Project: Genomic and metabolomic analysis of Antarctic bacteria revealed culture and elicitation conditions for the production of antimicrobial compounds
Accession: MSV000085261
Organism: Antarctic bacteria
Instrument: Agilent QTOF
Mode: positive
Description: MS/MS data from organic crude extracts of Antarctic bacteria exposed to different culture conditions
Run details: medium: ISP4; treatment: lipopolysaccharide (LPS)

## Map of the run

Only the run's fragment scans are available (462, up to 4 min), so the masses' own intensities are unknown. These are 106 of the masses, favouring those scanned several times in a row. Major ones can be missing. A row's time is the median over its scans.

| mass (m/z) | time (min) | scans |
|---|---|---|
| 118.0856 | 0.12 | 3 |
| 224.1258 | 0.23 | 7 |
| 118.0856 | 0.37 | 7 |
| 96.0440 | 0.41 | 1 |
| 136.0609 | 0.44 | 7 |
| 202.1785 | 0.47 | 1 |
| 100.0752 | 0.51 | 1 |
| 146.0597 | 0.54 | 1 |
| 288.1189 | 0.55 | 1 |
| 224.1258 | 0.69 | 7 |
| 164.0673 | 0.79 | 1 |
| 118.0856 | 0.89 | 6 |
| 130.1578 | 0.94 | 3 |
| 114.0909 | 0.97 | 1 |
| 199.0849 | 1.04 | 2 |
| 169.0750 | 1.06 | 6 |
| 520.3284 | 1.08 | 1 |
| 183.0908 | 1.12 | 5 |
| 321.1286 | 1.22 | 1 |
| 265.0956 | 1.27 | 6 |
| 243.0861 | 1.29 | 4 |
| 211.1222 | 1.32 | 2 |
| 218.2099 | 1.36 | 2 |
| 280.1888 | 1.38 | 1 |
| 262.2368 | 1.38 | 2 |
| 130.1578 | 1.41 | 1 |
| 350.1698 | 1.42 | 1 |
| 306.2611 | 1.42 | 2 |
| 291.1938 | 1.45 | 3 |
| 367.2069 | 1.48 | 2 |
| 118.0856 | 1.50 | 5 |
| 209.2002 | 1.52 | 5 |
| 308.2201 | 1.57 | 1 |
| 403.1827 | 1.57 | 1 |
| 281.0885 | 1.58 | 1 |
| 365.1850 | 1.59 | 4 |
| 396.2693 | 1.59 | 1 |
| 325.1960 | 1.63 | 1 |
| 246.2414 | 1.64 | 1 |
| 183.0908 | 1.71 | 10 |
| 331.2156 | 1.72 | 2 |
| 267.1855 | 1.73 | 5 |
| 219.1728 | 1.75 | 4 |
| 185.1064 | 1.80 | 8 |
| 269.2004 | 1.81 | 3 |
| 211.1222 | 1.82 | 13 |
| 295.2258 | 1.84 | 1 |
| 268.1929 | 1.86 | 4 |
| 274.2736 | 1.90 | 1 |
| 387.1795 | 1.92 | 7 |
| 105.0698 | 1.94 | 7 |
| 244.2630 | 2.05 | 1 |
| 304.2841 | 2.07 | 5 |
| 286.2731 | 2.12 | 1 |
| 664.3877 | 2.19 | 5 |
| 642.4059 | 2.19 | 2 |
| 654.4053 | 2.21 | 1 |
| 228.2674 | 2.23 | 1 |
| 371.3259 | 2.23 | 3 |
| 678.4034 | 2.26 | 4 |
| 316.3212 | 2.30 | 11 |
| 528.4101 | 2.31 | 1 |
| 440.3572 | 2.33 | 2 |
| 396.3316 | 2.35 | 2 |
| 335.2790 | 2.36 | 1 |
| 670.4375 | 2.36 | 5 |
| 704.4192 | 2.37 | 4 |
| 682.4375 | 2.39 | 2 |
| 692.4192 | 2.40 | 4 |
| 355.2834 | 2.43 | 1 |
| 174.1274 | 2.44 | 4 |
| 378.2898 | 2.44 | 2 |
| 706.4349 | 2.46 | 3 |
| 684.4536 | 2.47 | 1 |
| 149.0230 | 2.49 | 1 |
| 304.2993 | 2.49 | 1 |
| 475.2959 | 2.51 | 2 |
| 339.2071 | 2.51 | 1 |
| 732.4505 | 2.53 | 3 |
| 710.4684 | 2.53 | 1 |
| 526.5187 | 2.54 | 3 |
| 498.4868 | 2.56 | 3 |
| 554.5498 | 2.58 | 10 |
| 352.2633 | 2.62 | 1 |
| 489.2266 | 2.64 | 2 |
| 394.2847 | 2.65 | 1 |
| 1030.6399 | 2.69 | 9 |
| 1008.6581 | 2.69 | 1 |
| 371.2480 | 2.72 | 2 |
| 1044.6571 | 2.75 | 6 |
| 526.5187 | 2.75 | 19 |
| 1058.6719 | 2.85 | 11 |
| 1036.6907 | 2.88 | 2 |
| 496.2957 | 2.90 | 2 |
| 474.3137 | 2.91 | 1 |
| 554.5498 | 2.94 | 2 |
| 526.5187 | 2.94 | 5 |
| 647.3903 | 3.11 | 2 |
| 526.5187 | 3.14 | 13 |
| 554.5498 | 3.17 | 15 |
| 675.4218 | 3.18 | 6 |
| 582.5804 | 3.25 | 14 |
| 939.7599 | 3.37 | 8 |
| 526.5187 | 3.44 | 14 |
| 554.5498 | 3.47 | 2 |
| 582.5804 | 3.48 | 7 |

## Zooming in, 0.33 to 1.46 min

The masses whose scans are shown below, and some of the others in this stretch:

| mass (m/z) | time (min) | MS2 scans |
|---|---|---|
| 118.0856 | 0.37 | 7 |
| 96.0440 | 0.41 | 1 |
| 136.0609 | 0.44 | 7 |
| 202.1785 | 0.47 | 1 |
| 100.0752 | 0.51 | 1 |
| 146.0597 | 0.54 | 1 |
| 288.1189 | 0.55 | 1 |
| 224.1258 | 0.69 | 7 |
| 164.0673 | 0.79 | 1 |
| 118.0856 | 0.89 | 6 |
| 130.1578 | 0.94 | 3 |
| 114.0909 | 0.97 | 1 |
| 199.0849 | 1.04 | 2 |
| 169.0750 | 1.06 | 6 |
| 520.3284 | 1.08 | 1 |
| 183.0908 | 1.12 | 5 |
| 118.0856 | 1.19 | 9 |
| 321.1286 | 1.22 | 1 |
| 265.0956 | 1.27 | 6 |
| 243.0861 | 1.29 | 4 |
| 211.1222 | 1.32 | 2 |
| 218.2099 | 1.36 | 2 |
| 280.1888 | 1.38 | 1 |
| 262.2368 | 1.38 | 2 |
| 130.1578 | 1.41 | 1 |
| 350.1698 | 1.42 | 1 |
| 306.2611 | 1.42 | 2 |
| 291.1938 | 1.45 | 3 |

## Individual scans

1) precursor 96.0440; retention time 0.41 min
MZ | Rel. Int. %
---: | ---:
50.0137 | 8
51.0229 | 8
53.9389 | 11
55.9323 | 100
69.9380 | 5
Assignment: Reads as inorganic or metal-containing ion. Estimated probability 0.80.

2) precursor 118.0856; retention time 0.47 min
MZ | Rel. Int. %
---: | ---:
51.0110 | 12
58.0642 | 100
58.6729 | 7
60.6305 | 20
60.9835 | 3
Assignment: Ion formula C5H12NO2+; adduct and structure open. Estimated probability 0.98.
Annotated peaks: 58.0642 C3H8N+ loss of C2H4O2

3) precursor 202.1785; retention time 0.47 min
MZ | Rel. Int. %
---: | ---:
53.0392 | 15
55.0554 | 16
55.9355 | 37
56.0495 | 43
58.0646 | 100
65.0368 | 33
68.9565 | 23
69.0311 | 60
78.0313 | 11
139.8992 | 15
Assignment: Tentative composition C11H24NO2+. Estimated probability 0.68.
Annotated peaks: 53.0392 C4H5+; 55.0554 C4H7+; 56.0495 C3H6N+; 58.0646 C3H8N+; 65.0368 C5H5+

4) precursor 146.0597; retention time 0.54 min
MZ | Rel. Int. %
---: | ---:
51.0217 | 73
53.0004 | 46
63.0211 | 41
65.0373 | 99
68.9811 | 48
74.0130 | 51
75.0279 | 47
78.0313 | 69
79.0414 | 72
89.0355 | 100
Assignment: Ion formula C9H8NO+; adduct and structure open. Much of the strong signal is not assigned to this ion.

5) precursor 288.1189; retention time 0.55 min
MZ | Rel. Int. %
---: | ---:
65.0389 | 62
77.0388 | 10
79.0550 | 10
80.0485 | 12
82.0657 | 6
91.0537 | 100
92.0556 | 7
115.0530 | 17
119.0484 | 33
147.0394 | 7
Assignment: Low-mass fragments fit 82.0657 C5H8N+, 79.0550 C6H7+, 77.0388 C6H5+, 65.0389 C5H5+. No formula scored well. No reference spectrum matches.

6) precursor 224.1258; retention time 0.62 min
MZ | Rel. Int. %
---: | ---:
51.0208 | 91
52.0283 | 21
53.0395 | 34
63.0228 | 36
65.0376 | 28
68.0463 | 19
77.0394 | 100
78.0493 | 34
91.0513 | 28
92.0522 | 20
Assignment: Ion formula C12H18NO3+; adduct and structure open. This scan alone may not settle the call. Estimated probability 0.98.
Annotated peaks: 53.0395 C4H5+; 63.0228 C5H3+; 65.0376 C5H5+; 77.0394 C6H5+

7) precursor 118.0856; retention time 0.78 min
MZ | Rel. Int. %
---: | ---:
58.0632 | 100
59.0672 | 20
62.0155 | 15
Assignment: Ion formula C5H12NO2+; adduct and structure open. This scan alone may not settle the call. Much of the strong signal is not assigned to this ion.

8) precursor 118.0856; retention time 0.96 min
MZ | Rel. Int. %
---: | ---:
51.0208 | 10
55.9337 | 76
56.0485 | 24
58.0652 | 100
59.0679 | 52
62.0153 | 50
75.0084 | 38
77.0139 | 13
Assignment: Ion formula C5H12NO2+; adduct and structure open. This scan alone may not settle the call. Much of the strong signal is not assigned to this ion.

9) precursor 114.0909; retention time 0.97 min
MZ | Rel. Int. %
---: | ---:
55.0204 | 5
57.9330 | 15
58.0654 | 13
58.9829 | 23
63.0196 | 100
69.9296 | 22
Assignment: Likely formula C6H11NO ([M+H]+, ion C6H12NO+). Much of the strong signal is not assigned to this ion.

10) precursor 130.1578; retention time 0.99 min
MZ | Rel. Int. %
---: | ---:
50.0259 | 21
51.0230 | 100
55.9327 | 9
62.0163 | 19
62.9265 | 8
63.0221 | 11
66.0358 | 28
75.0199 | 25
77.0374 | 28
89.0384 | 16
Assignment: Tentative composition C8H20N+. This scan alone may not settle the call.

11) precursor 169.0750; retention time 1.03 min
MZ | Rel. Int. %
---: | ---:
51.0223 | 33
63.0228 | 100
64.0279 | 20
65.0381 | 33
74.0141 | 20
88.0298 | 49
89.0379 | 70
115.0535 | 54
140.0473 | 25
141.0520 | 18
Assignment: Tentatively Norharman, c1ccc2c(c1)[nH]c1cnccc12 (C11H8N2, [M+H]+). Estimated probability 0.52.
Possible structures for C11H8N2 [M+H]+ (probability): Norharman, c1ccc2c(c1)[nH]c1cnccc12 (52%); C1=Cc2c[nH]c3cccc(c23)C=N1 (4%); something else (44%)
Annotated peaks: 51.0223 C4H3+; 63.0228 C5H3+; 65.0381 C5H5+; 89.0379 C7H5+ loss of C4H4N2; 115.0535 C9H7+ loss of C2H2N2

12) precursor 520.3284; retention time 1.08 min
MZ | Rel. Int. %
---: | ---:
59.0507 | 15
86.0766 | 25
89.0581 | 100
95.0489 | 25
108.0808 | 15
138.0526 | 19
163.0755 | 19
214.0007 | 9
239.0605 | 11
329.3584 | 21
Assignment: Tentatively undecaethylene glycol, OCCOCCOCCOCCOCCOCCOCCOCCOCCOCCOCCO (C22H46O12, [M+NH4]+). Estimated probability 0.53. Class: Organooxygen compounds. This scan alone may not settle the call.
Possible structures for C22H46O12 [M+NH4]+ (probability): undecaethylene glycol, OCCOCCOCCOCCOCCOCCOCCOCCOCCOCCOCCO (53%); something else (47%)
Annotated peaks: 89.0581 C4H9O2+; 95.0489 C6H7O+; 163.0755 C10H11O2+

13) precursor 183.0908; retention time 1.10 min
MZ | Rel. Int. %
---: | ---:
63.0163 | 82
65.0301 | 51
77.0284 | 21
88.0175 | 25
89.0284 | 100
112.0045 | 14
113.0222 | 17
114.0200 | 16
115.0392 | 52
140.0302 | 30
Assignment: Tentative composition C12H11N2+. This scan alone may not settle the call. Much of the strong signal is not assigned to this ion.

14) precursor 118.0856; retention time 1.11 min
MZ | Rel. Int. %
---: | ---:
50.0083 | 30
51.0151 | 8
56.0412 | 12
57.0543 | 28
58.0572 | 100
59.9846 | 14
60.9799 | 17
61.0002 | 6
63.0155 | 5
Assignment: Tentative composition C5H12NO2+. Much of the strong signal is not assigned to this ion.

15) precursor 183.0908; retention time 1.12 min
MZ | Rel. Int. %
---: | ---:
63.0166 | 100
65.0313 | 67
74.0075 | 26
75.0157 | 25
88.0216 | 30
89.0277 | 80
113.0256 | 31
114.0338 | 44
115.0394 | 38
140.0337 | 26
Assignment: Tentative composition C12H11N2+. This scan alone may not settle the call. Much of the strong signal is not assigned to this ion.

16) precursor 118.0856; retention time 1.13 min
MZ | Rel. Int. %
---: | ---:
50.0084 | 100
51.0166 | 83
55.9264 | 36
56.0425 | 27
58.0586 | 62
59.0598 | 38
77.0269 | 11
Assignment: Ion formula C5H12NO2+; adduct and structure open. This scan alone may not settle the call. Much of the strong signal is not assigned to this ion.

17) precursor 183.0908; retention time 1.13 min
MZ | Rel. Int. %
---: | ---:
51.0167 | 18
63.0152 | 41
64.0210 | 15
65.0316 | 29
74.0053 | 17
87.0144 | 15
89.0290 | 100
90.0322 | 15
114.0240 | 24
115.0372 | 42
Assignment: Tentative composition C12H11N2+. This scan alone may not settle the call. Much of the strong signal is not assigned to this ion.

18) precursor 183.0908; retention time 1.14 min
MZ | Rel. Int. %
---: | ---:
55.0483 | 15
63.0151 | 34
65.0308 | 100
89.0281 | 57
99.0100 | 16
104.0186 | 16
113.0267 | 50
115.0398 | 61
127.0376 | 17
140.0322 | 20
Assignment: Tentative composition C12H11N2+. This scan alone may not settle the call. Much of the strong signal is not assigned to this ion.

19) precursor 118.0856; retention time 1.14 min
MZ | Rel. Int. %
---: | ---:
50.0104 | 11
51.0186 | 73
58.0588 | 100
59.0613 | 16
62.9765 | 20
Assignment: Ion formula C5H12NO2+; adduct and structure open. Much of the strong signal is not assigned to this ion.

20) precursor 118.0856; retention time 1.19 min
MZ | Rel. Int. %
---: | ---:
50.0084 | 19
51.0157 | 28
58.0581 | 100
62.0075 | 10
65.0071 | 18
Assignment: Ion formula C5H12NO2+; adduct and structure open. Much of the strong signal is not assigned to this ion.

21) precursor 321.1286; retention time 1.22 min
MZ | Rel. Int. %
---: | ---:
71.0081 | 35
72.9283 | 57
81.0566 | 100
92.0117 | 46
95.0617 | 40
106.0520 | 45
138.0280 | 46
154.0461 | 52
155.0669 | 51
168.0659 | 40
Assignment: Low-mass fragments fit 138.0280 C5H4N3O2+, 95.0617 C5H7N2+. No formula scored well. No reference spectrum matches.

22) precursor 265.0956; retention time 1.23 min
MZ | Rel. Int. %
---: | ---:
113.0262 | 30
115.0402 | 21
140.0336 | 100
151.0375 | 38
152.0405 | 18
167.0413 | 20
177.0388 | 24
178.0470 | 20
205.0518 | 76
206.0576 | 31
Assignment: Ion formula C16H13N2O2+; adduct and structure open. This scan alone may not settle the call. Much of the strong signal is not assigned to this ion.

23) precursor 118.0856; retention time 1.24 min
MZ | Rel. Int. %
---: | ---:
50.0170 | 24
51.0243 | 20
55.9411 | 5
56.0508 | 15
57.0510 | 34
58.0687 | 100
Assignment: Ion formula C5H12NO2+; adduct and structure open. This scan alone may not settle the call. Much of the strong signal is not assigned to this ion.

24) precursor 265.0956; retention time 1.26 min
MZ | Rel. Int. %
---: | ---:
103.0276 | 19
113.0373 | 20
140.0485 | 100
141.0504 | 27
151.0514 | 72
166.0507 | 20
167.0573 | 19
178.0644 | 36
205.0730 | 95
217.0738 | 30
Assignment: Ion formula C16H13N2O2+; adduct and structure open. This scan alone may not settle the call.

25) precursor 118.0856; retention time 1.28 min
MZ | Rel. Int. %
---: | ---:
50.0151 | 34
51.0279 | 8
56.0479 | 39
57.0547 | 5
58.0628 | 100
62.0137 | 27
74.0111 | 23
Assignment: Ion formula C5H12NO2+; adduct and structure open. This scan alone may not settle the call. Much of the strong signal is not assigned to this ion.

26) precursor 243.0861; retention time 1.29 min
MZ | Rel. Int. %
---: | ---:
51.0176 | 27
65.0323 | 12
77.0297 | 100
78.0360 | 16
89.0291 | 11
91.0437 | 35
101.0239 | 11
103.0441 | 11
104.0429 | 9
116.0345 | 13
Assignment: Ion formula C12H11N4O2+; adduct and structure open. This scan alone may not settle the call. Much of the strong signal is not assigned to this ion.

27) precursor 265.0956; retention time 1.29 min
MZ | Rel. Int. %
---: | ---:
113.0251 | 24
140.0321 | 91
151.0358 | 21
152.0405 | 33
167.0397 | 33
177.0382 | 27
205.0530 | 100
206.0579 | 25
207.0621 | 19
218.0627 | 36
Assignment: Ion formula C16H13N2O2+; adduct and structure open. This scan alone may not settle the call. Much of the strong signal is not assigned to this ion.

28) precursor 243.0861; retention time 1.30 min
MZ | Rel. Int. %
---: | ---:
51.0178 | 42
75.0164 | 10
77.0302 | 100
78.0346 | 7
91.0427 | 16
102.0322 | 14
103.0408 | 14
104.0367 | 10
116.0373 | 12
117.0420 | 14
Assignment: Tentative composition C12H11N4O2+. This scan alone may not settle the call. Much of the strong signal is not assigned to this ion.

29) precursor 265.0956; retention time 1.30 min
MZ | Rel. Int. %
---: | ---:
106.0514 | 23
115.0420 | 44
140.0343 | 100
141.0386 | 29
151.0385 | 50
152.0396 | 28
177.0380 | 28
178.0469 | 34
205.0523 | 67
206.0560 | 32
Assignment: Ion formula C16H13N2O2+; adduct and structure open. This scan alone may not settle the call. Much of the strong signal is not assigned to this ion.

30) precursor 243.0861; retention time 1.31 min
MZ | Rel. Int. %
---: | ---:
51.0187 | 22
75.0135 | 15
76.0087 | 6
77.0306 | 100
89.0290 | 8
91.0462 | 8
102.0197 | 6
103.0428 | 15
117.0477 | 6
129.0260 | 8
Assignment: Tentative composition C12H11N4O2+. This scan alone may not settle the call. Much of the strong signal is not assigned to this ion.

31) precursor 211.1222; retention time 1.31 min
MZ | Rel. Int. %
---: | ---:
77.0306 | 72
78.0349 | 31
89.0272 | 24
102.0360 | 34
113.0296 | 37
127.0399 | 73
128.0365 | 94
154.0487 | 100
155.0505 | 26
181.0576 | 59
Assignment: Tentative composition C14H15N2+. This scan alone may not settle the call. Much of the strong signal is not assigned to this ion.

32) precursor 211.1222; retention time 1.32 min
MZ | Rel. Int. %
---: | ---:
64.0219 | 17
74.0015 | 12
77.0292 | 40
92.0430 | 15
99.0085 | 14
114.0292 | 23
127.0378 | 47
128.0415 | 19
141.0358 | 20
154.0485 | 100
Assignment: Tentative composition C14H15N2+. This scan alone may not settle the call. Much of the strong signal is not assigned to this ion.

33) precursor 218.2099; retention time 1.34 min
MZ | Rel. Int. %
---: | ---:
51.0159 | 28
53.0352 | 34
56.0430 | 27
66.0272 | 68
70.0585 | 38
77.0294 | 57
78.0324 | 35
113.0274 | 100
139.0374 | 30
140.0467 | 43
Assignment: Tentative composition C12H28NO2+. This scan alone may not settle the call. Much of the strong signal is not assigned to this ion.

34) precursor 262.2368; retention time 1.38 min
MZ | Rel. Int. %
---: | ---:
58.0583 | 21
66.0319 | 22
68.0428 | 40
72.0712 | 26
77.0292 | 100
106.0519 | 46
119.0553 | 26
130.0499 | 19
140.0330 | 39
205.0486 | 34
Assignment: Tentative composition C14H32NO3+. This scan alone may not settle the call. Much of the strong signal is not assigned to this ion.

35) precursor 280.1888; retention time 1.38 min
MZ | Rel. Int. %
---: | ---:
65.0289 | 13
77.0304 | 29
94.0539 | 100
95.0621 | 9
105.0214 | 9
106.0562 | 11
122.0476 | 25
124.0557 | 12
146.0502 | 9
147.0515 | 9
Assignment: Ion formula C16H26NO3+; adduct and structure open. This scan alone may not settle the call. Much of the strong signal is not assigned to this ion.

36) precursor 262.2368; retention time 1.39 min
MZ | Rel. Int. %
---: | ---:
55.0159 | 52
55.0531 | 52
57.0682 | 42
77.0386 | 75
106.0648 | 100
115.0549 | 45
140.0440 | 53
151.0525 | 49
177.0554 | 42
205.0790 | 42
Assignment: Tentative composition C14H32NO3+. This scan alone may not settle the call. Much of the strong signal is not assigned to this ion.

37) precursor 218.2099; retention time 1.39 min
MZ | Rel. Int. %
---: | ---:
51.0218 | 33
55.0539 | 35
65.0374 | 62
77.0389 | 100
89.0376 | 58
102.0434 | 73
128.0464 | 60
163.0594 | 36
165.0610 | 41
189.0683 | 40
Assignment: Tentative composition C12H28NO2+. This scan alone may not settle the call. Much of the strong signal is not assigned to this ion.

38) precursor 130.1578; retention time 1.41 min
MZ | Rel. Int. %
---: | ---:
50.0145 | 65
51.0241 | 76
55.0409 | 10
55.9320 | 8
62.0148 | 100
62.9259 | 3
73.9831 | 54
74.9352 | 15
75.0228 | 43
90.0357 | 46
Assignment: Tentative composition C8H20N+. This scan alone may not settle the call.

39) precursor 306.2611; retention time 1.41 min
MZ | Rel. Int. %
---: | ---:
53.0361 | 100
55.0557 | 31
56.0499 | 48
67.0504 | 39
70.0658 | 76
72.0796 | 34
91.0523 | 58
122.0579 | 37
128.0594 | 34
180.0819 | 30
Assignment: Tentative composition C16H36NO4+. This scan alone may not settle the call. Much of the strong signal is not assigned to this ion.

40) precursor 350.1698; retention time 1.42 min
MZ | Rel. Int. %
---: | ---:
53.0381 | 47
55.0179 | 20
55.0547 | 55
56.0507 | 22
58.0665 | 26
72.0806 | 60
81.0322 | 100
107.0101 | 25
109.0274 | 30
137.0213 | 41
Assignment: Low-mass fragments fit 72.0806 C4H10N+, 58.0665 C3H8N+, 56.0507 C3H6N+, 55.0547 C4H7+, 55.0179 C3H3O+. Candidate ion formulas, none certain: C17H24N3O5+, score 0.27. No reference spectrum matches.

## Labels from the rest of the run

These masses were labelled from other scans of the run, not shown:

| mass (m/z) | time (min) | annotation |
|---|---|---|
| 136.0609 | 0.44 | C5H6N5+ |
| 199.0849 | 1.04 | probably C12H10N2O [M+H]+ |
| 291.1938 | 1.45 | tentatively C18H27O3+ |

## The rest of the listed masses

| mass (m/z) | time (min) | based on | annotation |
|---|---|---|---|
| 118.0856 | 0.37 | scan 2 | C5H12NO2+ |
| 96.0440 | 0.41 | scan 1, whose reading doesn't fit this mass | unknown |
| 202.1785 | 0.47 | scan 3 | tentatively C11H24NO2+ |
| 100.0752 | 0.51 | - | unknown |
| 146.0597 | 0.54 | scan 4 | probably C9H8NO+ (the spectrum may be mixed) |
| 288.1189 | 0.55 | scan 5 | unknown |
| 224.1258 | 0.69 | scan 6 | probably C12H18NO3+ |
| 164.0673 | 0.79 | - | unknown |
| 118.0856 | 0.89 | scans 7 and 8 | probably C5H12NO2+ (the spectrum may be mixed) |
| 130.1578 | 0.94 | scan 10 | tentatively C8H20N+ |
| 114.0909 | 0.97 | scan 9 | probably C6H11NO [M+H]+ (the spectrum may be mixed) |
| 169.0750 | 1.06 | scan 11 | tentatively Norharman, C11H8N2 [M+H]+ |
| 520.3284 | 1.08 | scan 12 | tentatively undecaethylene glycol, C22H46O12 [M+NH4]+, usually a lab contaminant |
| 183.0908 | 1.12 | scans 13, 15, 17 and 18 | tentatively C12H11N2+ (the spectrum may be mixed) |
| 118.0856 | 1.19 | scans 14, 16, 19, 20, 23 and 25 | tentatively C5H12NO2+ (the spectrum may be mixed) |
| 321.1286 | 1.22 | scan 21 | unknown |
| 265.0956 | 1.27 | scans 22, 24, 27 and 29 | probably C16H13N2O2+ (the spectrum may be mixed) |
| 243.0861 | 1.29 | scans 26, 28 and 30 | probably C12H11N4O2+ (the spectrum may be mixed) |
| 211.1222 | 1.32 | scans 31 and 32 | tentatively C14H15N2+ (the spectrum may be mixed) |
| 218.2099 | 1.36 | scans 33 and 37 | tentatively C12H28NO2+ (the spectrum may be mixed) |
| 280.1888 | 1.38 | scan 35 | probably C16H26NO3+ (the spectrum may be mixed) |
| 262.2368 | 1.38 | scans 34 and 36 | tentatively C14H32NO3+ (the spectrum may be mixed) |
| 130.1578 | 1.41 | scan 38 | tentatively C8H20N+ |
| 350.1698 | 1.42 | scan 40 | unknown |
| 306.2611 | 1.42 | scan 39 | tentatively C16H36NO4+ (the spectrum may be mixed) |